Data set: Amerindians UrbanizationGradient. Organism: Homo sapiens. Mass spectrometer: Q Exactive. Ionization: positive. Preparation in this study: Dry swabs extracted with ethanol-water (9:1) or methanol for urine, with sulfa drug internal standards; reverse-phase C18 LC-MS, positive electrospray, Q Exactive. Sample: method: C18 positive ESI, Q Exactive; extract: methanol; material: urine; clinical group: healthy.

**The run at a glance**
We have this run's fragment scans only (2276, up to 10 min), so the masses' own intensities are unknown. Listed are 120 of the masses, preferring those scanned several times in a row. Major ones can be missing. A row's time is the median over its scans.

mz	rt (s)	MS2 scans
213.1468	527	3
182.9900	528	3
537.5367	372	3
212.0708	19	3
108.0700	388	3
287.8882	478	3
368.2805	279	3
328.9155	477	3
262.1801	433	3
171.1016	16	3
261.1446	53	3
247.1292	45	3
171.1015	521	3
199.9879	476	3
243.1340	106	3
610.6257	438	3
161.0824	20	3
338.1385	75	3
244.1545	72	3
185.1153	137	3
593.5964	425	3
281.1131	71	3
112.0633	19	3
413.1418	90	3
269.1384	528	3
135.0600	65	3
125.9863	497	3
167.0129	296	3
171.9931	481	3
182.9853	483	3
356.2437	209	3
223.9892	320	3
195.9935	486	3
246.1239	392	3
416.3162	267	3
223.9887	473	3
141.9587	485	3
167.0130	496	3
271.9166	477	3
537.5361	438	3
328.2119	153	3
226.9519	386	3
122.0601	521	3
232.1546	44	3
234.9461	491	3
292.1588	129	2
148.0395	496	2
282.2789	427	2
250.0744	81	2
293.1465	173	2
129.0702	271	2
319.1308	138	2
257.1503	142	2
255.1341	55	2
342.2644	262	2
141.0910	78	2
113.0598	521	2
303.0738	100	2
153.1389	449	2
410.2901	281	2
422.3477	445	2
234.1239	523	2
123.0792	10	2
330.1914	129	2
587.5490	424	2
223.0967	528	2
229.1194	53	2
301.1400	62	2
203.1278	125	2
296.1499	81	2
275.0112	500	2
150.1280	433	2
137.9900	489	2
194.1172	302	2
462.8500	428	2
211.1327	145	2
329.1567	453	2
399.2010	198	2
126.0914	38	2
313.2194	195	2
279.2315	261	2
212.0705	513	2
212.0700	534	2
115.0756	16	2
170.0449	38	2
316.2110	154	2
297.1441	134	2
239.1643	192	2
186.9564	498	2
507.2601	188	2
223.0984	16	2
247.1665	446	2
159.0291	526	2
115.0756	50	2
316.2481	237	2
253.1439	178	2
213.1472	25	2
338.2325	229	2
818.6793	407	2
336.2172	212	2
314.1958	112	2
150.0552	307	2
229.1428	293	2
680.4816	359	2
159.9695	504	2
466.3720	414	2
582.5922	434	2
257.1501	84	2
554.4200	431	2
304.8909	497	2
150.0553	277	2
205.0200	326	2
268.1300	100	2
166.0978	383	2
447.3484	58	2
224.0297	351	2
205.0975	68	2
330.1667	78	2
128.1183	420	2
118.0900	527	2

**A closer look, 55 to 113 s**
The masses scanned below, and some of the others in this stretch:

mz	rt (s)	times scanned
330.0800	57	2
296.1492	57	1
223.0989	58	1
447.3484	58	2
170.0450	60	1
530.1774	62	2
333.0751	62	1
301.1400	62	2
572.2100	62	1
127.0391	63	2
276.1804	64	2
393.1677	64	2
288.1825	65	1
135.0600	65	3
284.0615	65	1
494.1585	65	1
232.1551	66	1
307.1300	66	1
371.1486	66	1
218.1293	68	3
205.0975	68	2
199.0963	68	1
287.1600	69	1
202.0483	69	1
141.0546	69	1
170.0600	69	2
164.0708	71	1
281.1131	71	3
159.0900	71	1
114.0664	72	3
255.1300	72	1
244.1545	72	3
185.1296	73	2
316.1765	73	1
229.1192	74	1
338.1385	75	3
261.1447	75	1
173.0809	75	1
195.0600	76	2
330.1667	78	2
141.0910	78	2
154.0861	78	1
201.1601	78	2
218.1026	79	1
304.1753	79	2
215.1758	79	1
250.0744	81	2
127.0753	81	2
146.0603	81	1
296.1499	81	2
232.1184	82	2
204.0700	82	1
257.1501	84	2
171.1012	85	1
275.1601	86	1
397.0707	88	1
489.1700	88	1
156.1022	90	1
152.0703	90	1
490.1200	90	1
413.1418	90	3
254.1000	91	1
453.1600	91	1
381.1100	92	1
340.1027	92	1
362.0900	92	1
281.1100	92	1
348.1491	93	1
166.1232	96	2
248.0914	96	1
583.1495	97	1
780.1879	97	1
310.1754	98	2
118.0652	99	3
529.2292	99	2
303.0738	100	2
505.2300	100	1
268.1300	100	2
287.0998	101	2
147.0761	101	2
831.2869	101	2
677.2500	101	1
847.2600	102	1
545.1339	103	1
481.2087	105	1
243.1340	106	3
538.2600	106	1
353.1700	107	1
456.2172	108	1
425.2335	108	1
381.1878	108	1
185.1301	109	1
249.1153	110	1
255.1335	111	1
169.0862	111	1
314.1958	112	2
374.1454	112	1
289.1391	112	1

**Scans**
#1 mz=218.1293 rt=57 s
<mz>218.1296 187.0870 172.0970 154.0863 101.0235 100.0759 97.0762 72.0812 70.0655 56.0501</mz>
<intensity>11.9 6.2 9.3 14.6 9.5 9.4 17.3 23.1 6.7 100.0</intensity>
Likely Noramidopyrine, CNc1c(C)n(C)n(-c2ccccc2)c1=O (C12H15N3O, [M+H]+).
Structure candidates for C12H15N3O [M+H]+, most likely first: Noramidopyrine, CNc1c(C)n(C)n(-c2ccccc2)c1=O (0.78); not listed (0.22)
Assigned peaks: 56.0501 C3H6N+ loss of C9H10N2O; 70.0655 C4H8N+ loss of C8H8N2O; 72.0812 C4H10N+ loss of C8H6N2O; 97.0762 C5H9N2+ loss of C7H7NO; 100.0759 C5H10NO+ loss of C7H6N2; 187.0870 C11H11N2O+ loss of CH5N; 218.1296 precursor

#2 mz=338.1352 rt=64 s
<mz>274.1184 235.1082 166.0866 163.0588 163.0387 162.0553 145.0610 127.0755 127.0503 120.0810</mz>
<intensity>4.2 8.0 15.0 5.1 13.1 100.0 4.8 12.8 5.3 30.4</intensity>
[M+H]+ of C15H19N3O6; a weak lead is Asp-Gly-Phe, NC(CC(=O)O)C(=O)NCC(=O)NC(Cc1ccccc1)C(=O)O or something close to it.
Structure candidates for C15H19N3O6 [M+H]+, most likely first: Asp-Gly-Phe, NC(CC(=O)O)C(=O)NCC(=O)NC(Cc1ccccc1)C(=O)O (0.14); Gly-Asp-Phe, NCC(=O)NC(CC(=O)O)C(=O)NC(Cc1ccccc1)C(=O)O (0.03); not listed (0.83)
Assigned peaks: 120.0810 C8H10N+; 127.0503 C5H7N2O2+; 127.0755 C7H11O2+; 145.0610 C5H9N2O3+ loss of C10H11NO3; 162.0553 C9H8NO2+ loss of C6H12N2O4; 163.0387 C9H7O3+ loss of C6H13N3O3; 166.0866 C9H12NO2+ loss of C6H8N2O4; 235.1082 C12H15N2O3+ loss of C3H5NO3; 274.1184 C14H16N3O3+ loss of CH2O2 + H2O

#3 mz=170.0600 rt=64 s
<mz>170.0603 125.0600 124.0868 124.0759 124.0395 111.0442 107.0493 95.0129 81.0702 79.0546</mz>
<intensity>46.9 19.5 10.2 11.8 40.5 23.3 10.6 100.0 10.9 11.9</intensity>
Tentative composition C11H8NO+. May be an in-source fragment. Much of the strong signal is not assigned to this ion.

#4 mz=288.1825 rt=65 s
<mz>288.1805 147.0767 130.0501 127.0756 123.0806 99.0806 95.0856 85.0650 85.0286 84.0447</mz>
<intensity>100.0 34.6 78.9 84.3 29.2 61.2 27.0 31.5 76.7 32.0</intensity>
A weak lead: CAR 7:1;O, C14H25NO5, [M+H]+.
Assigned peaks: 84.0447 C4H6NO+; 85.0286 C4H5O2+; 85.0650 C5H9O+; 95.0856 C7H11+ loss of C7H15NO5; 99.0806 C6H11O+ loss of C8H15NO4; 123.0806 C8H11O+ loss of C6H15NO4; 127.0756 C7H11O2+ loss of C7H15NO3; 130.0501 C5H8NO3+ loss of C9H18O2; 288.1805 precursor

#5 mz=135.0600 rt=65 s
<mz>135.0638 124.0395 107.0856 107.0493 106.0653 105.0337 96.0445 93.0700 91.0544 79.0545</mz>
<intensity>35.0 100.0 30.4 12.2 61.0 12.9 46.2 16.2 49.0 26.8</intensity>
No confident formula. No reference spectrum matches.

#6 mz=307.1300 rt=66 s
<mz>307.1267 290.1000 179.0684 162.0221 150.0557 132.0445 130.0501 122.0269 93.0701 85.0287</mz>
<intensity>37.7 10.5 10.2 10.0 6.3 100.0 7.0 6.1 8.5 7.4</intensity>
Small ions: 130.0501 C5H8NO3+, 93.0701 C7H9+, 85.0287 C4H5O2+. Ranked ion formulas (unconfirmed): C15H19N2O5+, score 0.31. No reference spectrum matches.

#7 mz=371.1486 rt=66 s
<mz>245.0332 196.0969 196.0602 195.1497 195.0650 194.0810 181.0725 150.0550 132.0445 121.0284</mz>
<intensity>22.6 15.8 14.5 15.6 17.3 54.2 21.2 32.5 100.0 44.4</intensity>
No confident formula. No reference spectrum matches.

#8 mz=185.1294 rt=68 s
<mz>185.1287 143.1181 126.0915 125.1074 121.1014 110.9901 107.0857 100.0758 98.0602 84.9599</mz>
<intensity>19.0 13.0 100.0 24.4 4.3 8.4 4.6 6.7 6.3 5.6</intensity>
Likely formula C9H16N2O2 ([M+H]+, ion C9H17N2O2+).
Structure candidates for C9H16N2O2 [M+H]+, most likely first: N-[3-(2-oxopyrrolidin-1-yl)propyl]acetamide, CC(=O)NCCCN1CCCC1=O (0.35); not listed (0.65)
Assigned peaks: 98.0602 C5H8NO+ loss of C4H9NO; 100.0758 C5H10NO+ loss of C4H7NO; 107.0857 C8H11+ loss of CH6N2O2; 125.1074 C7H13N2+ loss of C2H4O2; 126.0915 C7H12NO+ loss of C2H5NO; 143.1181 C7H15N2O+ loss of C2H2O; 185.1287 precursor

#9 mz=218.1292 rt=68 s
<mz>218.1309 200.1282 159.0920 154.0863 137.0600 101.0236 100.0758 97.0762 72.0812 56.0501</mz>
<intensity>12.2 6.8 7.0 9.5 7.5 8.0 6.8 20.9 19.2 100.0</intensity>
Likely Noramidopyrine, CNc1c(C)n(C)n(-c2ccccc2)c1=O (C12H15N3O, [M+H]+).
Structure candidates for C12H15N3O [M+H]+, most likely first: Noramidopyrine, CNc1c(C)n(C)n(-c2ccccc2)c1=O (0.79); not listed (0.21)
Assigned peaks: 56.0501 C3H6N+ loss of C9H10N2O; 72.0812 C4H10N+ loss of C8H6N2O; 97.0762 C5H9N2+ loss of C7H7NO; 100.0758 C5H10NO+ loss of C7H6N2; 159.0920 C10H11N2+ loss of C2H5NO; 218.1309 precursor

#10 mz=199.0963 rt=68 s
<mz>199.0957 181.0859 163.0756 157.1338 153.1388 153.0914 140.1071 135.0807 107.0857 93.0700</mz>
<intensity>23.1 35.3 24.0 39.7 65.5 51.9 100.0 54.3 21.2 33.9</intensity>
Tentative composition C10H15O4+.
Assigned peaks: 93.0700 C7H9+ loss of C3H6O4; 107.0857 C8H11+ loss of C2H4O4; 135.0807 C9H11O+ loss of CH2O2 + H2O; 153.0914 C9H13O2+ loss of CH2O2; 163.0756 C10H11O2+ loss of 2 H2O; 181.0859 C10H13O3+ loss of H2O; 199.0957 precursor

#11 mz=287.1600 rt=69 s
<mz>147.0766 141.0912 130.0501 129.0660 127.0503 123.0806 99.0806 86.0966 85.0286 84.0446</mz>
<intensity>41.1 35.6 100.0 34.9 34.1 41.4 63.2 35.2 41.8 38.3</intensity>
Likely formula C13H22N2O5 ([M+H]+, ion C13H23N2O5+). Class: Carboxylic acids and derivatives.
Assigned peaks: 84.0446 C4H6NO+; 85.0286 C4H5O2+; 86.0966 C5H12N+; 99.0806 C6H11O+ loss of C7H12N2O4; 123.0806 C8H11O+ loss of C5H12N2O4; 127.0503 C5H7N2O2+ loss of C8H16O3; 129.0660 C5H9N2O2+ loss of C8H14O3; 130.0501 C5H8NO3+ loss of C8H15NO2; 141.0912 C8H13O2+ loss of C5H10N2O3; 147.0766 C5H11N2O3+ loss of C8H12O2

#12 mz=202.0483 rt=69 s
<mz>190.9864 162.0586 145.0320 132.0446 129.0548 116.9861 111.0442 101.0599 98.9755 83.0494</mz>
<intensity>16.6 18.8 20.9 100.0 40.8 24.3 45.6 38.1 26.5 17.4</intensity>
Small ions: 129.0548 C6H9O3+, 111.0442 C6H7O2+, 83.0494 C5H7O+. No confident formula. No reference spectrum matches.

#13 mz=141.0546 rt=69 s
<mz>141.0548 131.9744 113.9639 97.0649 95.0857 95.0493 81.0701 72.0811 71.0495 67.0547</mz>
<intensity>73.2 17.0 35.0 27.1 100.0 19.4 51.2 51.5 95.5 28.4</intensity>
Likely formula C7H8O3 ([M+H]+, ion C7H9O3+).

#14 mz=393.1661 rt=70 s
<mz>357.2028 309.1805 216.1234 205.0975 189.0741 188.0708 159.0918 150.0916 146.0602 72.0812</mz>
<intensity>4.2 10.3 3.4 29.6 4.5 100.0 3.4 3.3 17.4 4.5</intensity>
Ranked ion formulas (unconfirmed): C19H25N2O7+, score 0.49. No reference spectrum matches.

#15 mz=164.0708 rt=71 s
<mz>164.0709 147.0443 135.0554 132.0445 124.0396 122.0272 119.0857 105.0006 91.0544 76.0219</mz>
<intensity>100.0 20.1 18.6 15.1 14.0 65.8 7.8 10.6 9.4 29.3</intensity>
The ion is C9H10NO2+.

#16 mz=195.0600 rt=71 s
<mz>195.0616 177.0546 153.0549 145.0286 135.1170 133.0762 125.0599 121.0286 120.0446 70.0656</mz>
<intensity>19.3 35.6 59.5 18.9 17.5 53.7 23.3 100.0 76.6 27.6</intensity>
Small ions: 133.0762 C8H9N2+, 70.0656 C4H8N+. No confident formula. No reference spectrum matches.

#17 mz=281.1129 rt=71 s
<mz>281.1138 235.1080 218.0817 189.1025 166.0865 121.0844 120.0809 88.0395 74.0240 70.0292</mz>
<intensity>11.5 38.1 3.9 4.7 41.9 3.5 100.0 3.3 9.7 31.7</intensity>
Tentatively beta-aspartyl-phenylalanine, NC(CC(=O)NC(Cc1ccccc1)C(=O)O)C(=O)O (C13H16N2O5, [M+H]+).
Structure candidates for C13H16N2O5 [M+H]+, most likely first: beta-aspartyl-phenylalanine, NC(CC(=O)NC(Cc1ccccc1)C(=O)O)C(=O)O (0.62); Asp-Phe, NC(CC(=O)O)C(=O)NC(Cc1ccccc1)C(=O)O (0.05); not listed (0.33)
Assigned peaks: 70.0292 C3H4NO+; 74.0240 C2H4NO2+; 120.0809 C8H10N+ loss of C5H7NO5; 166.0865 C9H12NO2+ loss of C4H5NO3; 189.1025 C11H13N2O+ loss of C2H4O4; 235.1080 C12H15N2O3+ loss of CH2O2; 281.1138 precursor

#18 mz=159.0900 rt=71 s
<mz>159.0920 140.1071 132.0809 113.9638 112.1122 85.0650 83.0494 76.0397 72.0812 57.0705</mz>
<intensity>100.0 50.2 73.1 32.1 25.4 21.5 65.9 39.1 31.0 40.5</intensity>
Likely formula C10H10N2 ([M+H]+, ion C10H11N2+).

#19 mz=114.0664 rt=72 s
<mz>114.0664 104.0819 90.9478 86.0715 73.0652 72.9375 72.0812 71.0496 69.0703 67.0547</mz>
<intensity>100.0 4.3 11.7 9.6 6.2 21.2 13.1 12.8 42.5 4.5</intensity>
Tentative composition C4H8N3O+. This scan alone may not settle the call.

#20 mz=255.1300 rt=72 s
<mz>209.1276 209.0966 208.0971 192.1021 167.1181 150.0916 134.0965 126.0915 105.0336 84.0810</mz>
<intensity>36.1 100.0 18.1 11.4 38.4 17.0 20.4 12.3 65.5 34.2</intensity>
Small ions: 126.0915 C7H12NO+, 84.0810 C5H10N+. No confident formula. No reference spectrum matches.

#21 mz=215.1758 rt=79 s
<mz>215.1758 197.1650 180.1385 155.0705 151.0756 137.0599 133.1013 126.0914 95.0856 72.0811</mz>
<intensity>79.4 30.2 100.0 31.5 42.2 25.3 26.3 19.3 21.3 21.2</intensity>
Likely formula C11H22N2O2 ([M+H]+, ion C11H23N2O2+).
Assigned peaks: 72.0811 C4H10N+ loss of C7H13NO2; 95.0856 C7H11+ loss of C4H12N2O2; 126.0914 C7H12NO+ loss of C4H11NO; 133.1013 C10H13+; 180.1385 C11H18NO+ loss of H2O + NH3; 197.1650 C11H21N2O+ loss of H2O; 215.1758 precursor

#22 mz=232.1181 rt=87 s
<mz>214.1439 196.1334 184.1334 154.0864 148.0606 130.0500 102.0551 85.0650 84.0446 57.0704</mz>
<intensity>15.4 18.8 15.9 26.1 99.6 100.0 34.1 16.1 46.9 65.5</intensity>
Likely formula C10H17NO5 ([M+H]+, ion C10H18NO5+). Class: Carboxylic acids and derivatives.
Structure candidates for C10H17NO5 [M+H]+, most likely first: CC(C)CC(=O)NC(CCC(=O)O)C(=O)O (0.19); 2-(2-methylbutanoylamino)pentanedioic acid, CCC(C)C(=O)NC(CCC(=O)O)C(=O)O (0.10); not listed (0.71)
Assigned peaks: 57.0704 C4H9+ loss of C6H9NO5; 84.0446 C4H6NO+ loss of C6H12O4; 85.0650 C5H9O+ loss of C5H9NO4; 102.0551 C4H8NO2+ loss of C6H10O3; 130.0500 C5H8NO3+ loss of C5H10O2; 148.0606 C5H10NO4+ loss of C5H8O; 154.0864 C8H12NO2+ loss of C2H6O3

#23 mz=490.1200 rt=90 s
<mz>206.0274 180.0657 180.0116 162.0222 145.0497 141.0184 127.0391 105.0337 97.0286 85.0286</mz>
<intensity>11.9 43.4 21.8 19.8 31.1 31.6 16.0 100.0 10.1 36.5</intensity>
Small ions: 127.0391 C6H7O3+, 97.0286 C5H5O2+, 85.0286 C4H5O2+. No confident formula. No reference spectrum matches.

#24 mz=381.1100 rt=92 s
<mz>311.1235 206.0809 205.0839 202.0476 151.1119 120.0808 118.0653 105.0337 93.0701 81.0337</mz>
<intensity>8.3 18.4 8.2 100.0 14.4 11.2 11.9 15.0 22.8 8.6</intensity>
Small ions: 151.1119 C10H15O+, 120.0808 C8H10N+, 118.0653 C8H8N+, 93.0701 C7H9+, 81.0337 C5H5O+. Ranked ion formulas (unconfirmed): C17H21N2O6S+, score 0.15. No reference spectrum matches.

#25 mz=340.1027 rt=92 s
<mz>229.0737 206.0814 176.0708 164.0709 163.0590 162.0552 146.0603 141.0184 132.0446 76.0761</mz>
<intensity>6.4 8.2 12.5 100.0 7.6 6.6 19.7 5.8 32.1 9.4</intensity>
The ion is C15H18NO8+.
Assigned peaks: 76.0761 C3H10NO+; 132.0446 C8H6NO+; 141.0184 C6H5O4+ loss of C9H13NO4; 146.0603 C9H8NO+ loss of C6H10O7; 162.0552 C9H8NO2+ loss of C6H10O6; 164.0709 C9H10NO2+ loss of C6H8O6; 176.0708 C10H10NO2+ loss of C5H8O6; 206.0814 C11H12NO3+ loss of C4H6O5

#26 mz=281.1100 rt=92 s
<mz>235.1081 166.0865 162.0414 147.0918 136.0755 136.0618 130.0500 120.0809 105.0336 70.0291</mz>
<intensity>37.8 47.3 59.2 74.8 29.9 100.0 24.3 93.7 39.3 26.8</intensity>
Small ions: 130.0500 C5H8NO3+, 120.0809 C8H10N+, 70.0291 C3H4NO+. No confident formula. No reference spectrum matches.

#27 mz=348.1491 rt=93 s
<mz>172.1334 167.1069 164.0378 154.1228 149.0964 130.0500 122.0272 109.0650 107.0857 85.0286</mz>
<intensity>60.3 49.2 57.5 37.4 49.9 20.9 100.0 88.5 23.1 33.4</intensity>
Small ions: 154.1228 C9H16NO+, 149.0964 C10H13O+, 130.0500 C5H8NO3+, 109.0650 C7H9O+, 107.0857 C8H11+, 85.0286 C4H5O2+. No confident formula. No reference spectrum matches.

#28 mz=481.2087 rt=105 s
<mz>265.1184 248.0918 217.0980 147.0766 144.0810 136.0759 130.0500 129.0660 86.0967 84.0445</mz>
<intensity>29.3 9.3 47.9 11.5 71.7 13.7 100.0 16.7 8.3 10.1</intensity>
Small ions: 147.0766 C5H11N2O3+, 144.0810 C10H10N+, 136.0759 C8H10NO+, 130.0500 C5H8NO3+, 129.0660 C5H9N2O2+, 86.0967 C5H12N+, 84.0445 C4H6NO+. Ranked ion formulas (unconfirmed): C25H29N4O6+, score 0.14. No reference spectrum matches.

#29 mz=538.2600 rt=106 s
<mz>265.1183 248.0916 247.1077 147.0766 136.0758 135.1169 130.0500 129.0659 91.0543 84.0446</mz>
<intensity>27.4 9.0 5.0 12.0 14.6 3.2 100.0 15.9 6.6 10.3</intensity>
Small ions: 147.0766 C5H11N2O3+, 136.0758 C8H10NO+, 130.0500 C5H8NO3+, 129.0659 C5H9N2O2+, 91.0543 C7H7+, 84.0446 C4H6NO+. No confident formula. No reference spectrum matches.

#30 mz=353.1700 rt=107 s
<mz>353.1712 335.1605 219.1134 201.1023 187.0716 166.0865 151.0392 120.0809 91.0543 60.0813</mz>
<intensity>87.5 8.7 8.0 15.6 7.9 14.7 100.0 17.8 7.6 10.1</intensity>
Likely formula C17H24N2O6 ([M+H]+, ion C17H25N2O6+). This scan alone may not settle the call.
Assigned peaks: 60.0813 C3H10N+; 91.0543 C7H7+; 120.0809 C8H10N+; 151.0392 C8H7O3+; 166.0865 C9H12NO2+ loss of C8H13NO4; 187.0716 C7H11N2O4+ loss of C10H14O2; 201.1023 C12H13N2O+ loss of C5H12O5; 219.1134 C12H15N2O2+ loss of C5H10O4; 335.1605 C17H23N2O5+ loss of H2O; 353.1712 precursor

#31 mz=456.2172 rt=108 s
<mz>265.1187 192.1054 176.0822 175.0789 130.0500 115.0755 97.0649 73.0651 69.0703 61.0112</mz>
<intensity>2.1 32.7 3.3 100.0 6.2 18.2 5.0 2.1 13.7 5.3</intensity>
Small ions: 130.0500 C5H8NO3+, 115.0755 C6H11O2+, 69.0703 C5H9+. Ranked ion formulas (unconfirmed): C21H34N3O6S+, score 0.40. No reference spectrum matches.

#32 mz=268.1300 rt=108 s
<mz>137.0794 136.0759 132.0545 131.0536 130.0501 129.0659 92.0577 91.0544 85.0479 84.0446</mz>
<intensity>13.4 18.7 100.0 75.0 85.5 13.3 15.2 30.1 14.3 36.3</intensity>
Small ions: 136.0759 C8H10NO+, 130.0501 C5H8NO3+, 129.0659 C5H9N2O2+, 91.0544 C7H7+, 84.0446 C4H6NO+. No confident formula. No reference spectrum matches.

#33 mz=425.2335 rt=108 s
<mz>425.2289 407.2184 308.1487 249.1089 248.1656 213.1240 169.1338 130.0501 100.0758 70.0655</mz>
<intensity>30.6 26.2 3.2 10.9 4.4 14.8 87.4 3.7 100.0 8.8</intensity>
Small ions: 169.1338 C9H17N2O+, 100.0758 C5H10NO+, 70.0655 C4H8N+. No confident formula. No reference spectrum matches.

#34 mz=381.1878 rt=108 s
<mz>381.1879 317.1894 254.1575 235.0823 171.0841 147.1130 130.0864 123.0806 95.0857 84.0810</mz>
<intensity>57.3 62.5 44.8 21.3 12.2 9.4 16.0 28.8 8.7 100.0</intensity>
Small ions: 147.1130 C6H15N2O2+, 130.0864 C6H12NO2+, 123.0806 C8H11O+, 95.0857 C7H11+, 84.0810 C5H10N+. Ranked ion formulas (unconfirmed): C16H33N2O4S2+, score 0.33. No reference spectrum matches.

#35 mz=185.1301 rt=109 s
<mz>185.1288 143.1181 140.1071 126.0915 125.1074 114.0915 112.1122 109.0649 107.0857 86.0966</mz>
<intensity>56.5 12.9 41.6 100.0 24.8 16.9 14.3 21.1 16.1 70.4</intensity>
Likely formula C9H16N2O2 ([M+H]+, ion C9H17N2O2+).
Assigned peaks: 86.0966 C5H12N+ loss of C4H5NO2; 107.0857 C8H11+ loss of CH6N2O2; 109.0649 C7H9O+ loss of C2H8N2O; 112.1122 C7H14N+ loss of C2H3NO2; 114.0915 C6H12NO+ loss of C3H5NO; 125.1074 C7H13N2+ loss of C2H4O2; 126.0915 C7H12NO+ loss of C2H5NO; 140.1071 C8H14NO+ loss of CH3NO; 143.1181 C7H15N2O+ loss of C2H2O; 185.1288 precursor

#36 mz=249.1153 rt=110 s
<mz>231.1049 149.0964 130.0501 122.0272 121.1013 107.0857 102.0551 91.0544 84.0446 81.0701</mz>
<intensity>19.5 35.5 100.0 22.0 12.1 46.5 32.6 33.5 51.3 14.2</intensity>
Losses from the precursor: H2O to 231.1049. Small ions: 121.1013 C9H13+, 107.0857 C8H11+, 91.0544 C7H7+, 81.0701 C6H9+. No confident formula. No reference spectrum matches.

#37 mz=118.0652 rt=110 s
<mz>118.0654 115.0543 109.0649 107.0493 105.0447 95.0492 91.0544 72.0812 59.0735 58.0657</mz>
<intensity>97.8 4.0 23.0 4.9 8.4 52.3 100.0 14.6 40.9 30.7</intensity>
The ion is C8H8N+.

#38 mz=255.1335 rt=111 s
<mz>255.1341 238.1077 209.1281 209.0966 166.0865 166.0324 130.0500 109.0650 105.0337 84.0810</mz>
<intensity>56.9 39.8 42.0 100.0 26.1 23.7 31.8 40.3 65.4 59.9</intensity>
The ion is C12H19N2O4+. Class: Carboxylic acids and derivatives.
Assigned peaks: 84.0810 C5H10N+ loss of C7H9NO4; 105.0337 C7H5O+ loss of C5H14N2O3; 109.0650 C7H9O+ loss of C5H10N2O3; 130.0500 C5H8NO3+ loss of C7H11NO; 166.0865 C9H12NO2+ loss of C3H7NO2; 209.1281 C11H17N2O2+ loss of CH2O2; 238.1077 C12H16NO4+ loss of NH3; 255.1341 precursor

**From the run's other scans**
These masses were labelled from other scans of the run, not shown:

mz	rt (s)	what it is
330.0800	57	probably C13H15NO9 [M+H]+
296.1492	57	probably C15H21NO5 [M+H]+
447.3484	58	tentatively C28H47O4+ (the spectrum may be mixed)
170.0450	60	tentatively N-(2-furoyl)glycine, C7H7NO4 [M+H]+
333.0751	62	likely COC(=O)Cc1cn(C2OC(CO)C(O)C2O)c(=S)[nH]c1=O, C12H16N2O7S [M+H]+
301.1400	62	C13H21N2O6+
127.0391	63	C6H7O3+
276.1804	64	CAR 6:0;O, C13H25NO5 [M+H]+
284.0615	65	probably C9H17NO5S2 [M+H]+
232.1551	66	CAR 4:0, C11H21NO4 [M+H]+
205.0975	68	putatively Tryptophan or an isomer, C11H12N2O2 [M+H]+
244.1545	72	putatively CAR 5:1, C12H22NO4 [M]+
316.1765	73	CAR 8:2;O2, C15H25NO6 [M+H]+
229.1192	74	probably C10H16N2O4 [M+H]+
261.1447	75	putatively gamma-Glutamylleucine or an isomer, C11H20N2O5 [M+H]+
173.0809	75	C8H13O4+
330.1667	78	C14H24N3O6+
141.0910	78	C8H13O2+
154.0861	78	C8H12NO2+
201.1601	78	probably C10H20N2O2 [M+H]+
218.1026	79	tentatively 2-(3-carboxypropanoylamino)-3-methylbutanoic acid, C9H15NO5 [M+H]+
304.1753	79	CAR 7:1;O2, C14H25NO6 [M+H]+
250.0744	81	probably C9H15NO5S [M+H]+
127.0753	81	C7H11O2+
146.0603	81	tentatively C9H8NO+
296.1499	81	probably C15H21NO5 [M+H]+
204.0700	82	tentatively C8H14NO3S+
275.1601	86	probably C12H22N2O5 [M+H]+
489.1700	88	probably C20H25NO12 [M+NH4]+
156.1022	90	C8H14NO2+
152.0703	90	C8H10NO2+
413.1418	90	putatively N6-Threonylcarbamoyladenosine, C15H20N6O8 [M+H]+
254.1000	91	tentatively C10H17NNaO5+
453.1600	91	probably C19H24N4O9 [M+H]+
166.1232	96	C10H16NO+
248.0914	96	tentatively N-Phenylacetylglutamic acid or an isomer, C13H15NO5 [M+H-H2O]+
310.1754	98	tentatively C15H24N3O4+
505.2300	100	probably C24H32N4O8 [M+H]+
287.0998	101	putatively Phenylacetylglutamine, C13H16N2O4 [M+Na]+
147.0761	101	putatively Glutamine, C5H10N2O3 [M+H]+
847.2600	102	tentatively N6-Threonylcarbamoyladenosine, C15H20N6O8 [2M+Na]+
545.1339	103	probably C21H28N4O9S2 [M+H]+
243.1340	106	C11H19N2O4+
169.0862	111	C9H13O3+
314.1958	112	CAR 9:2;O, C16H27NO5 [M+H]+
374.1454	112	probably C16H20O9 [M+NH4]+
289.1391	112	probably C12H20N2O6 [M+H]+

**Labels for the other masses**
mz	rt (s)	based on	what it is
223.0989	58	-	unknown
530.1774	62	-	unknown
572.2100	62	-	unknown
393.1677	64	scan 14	unknown
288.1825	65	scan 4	tentatively CAR 7:1;O, C14H25NO5 [M+H]+
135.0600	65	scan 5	unknown
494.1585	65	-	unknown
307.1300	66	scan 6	unknown
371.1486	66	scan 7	unknown
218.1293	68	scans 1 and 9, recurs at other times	likely Noramidopyrine, C12H15N3O [M+H]+ (perhaps background, or a peak's tail)
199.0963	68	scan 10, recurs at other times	tentatively C10H15O4+ (perhaps background, or a peak's tail)
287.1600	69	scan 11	probably C13H22N2O5 [M+H]+
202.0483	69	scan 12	unknown
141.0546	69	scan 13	probably C7H8O3 [M+H]+
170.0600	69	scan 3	tentatively C11H8NO+ (the spectrum may be mixed)
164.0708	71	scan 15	probably C9H10NO2+
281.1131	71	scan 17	tentatively beta-aspartyl-phenylalanine, C13H16N2O5 [M+H]+
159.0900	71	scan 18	probably C10H10N2 [M+H]+
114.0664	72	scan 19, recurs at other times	tentatively C4H8N3O+ (perhaps background, or a peak's tail)
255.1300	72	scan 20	unknown
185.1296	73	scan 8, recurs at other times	probably C9H16N2O2 [M+H]+ (perhaps background, or a peak's tail)
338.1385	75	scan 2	tentatively Asp-Gly-Phe or an isomer, C15H19N3O6 [M+H]+
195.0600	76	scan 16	unknown
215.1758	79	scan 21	probably C11H22N2O2 [M+H]+
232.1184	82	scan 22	probably C10H17NO5 [M+H]+
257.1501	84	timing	probably [M+H-H2O]+ of the molecule that gives 275.1601 (C12H22N2O5)
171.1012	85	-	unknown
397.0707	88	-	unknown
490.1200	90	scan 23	unknown
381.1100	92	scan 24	unknown
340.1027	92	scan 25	C15H18NO8+
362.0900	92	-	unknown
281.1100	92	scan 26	unknown
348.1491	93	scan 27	unknown
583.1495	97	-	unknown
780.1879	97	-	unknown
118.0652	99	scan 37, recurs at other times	probably C8H8N+ (perhaps background, or a peak's tail)
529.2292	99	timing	probably [2M+H]+ of the molecule that gives 287.0998 (putatively Phenylacetylglutamine)
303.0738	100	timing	probably [M+K]+ of the molecule that gives 287.0998 (putatively Phenylacetylglutamine)
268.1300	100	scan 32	unknown
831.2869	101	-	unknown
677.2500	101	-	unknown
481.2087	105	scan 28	unknown
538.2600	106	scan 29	unknown
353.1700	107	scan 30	probably C17H24N2O6 [M+H]+
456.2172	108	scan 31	unknown
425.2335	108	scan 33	unknown
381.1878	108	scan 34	unknown
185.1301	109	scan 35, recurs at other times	probably C9H16N2O2 [M+H]+ (perhaps background, or a peak's tail)
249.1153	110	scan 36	unknown
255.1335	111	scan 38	C12H19N2O4+

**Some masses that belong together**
- At 86 s, 2 masses probably come from one molecule, C12H22N2O5: 275.1601 [M+H]+ and 257.1501 [M+H-H2O]+.
- At 101 s, 3 masses probably come from one molecule, putatively Phenylacetylglutamine (C13H16N2O4): 287.0998 [M+Na]+, 303.0738 [M+K]+ and 529.2292 [2M+H]+.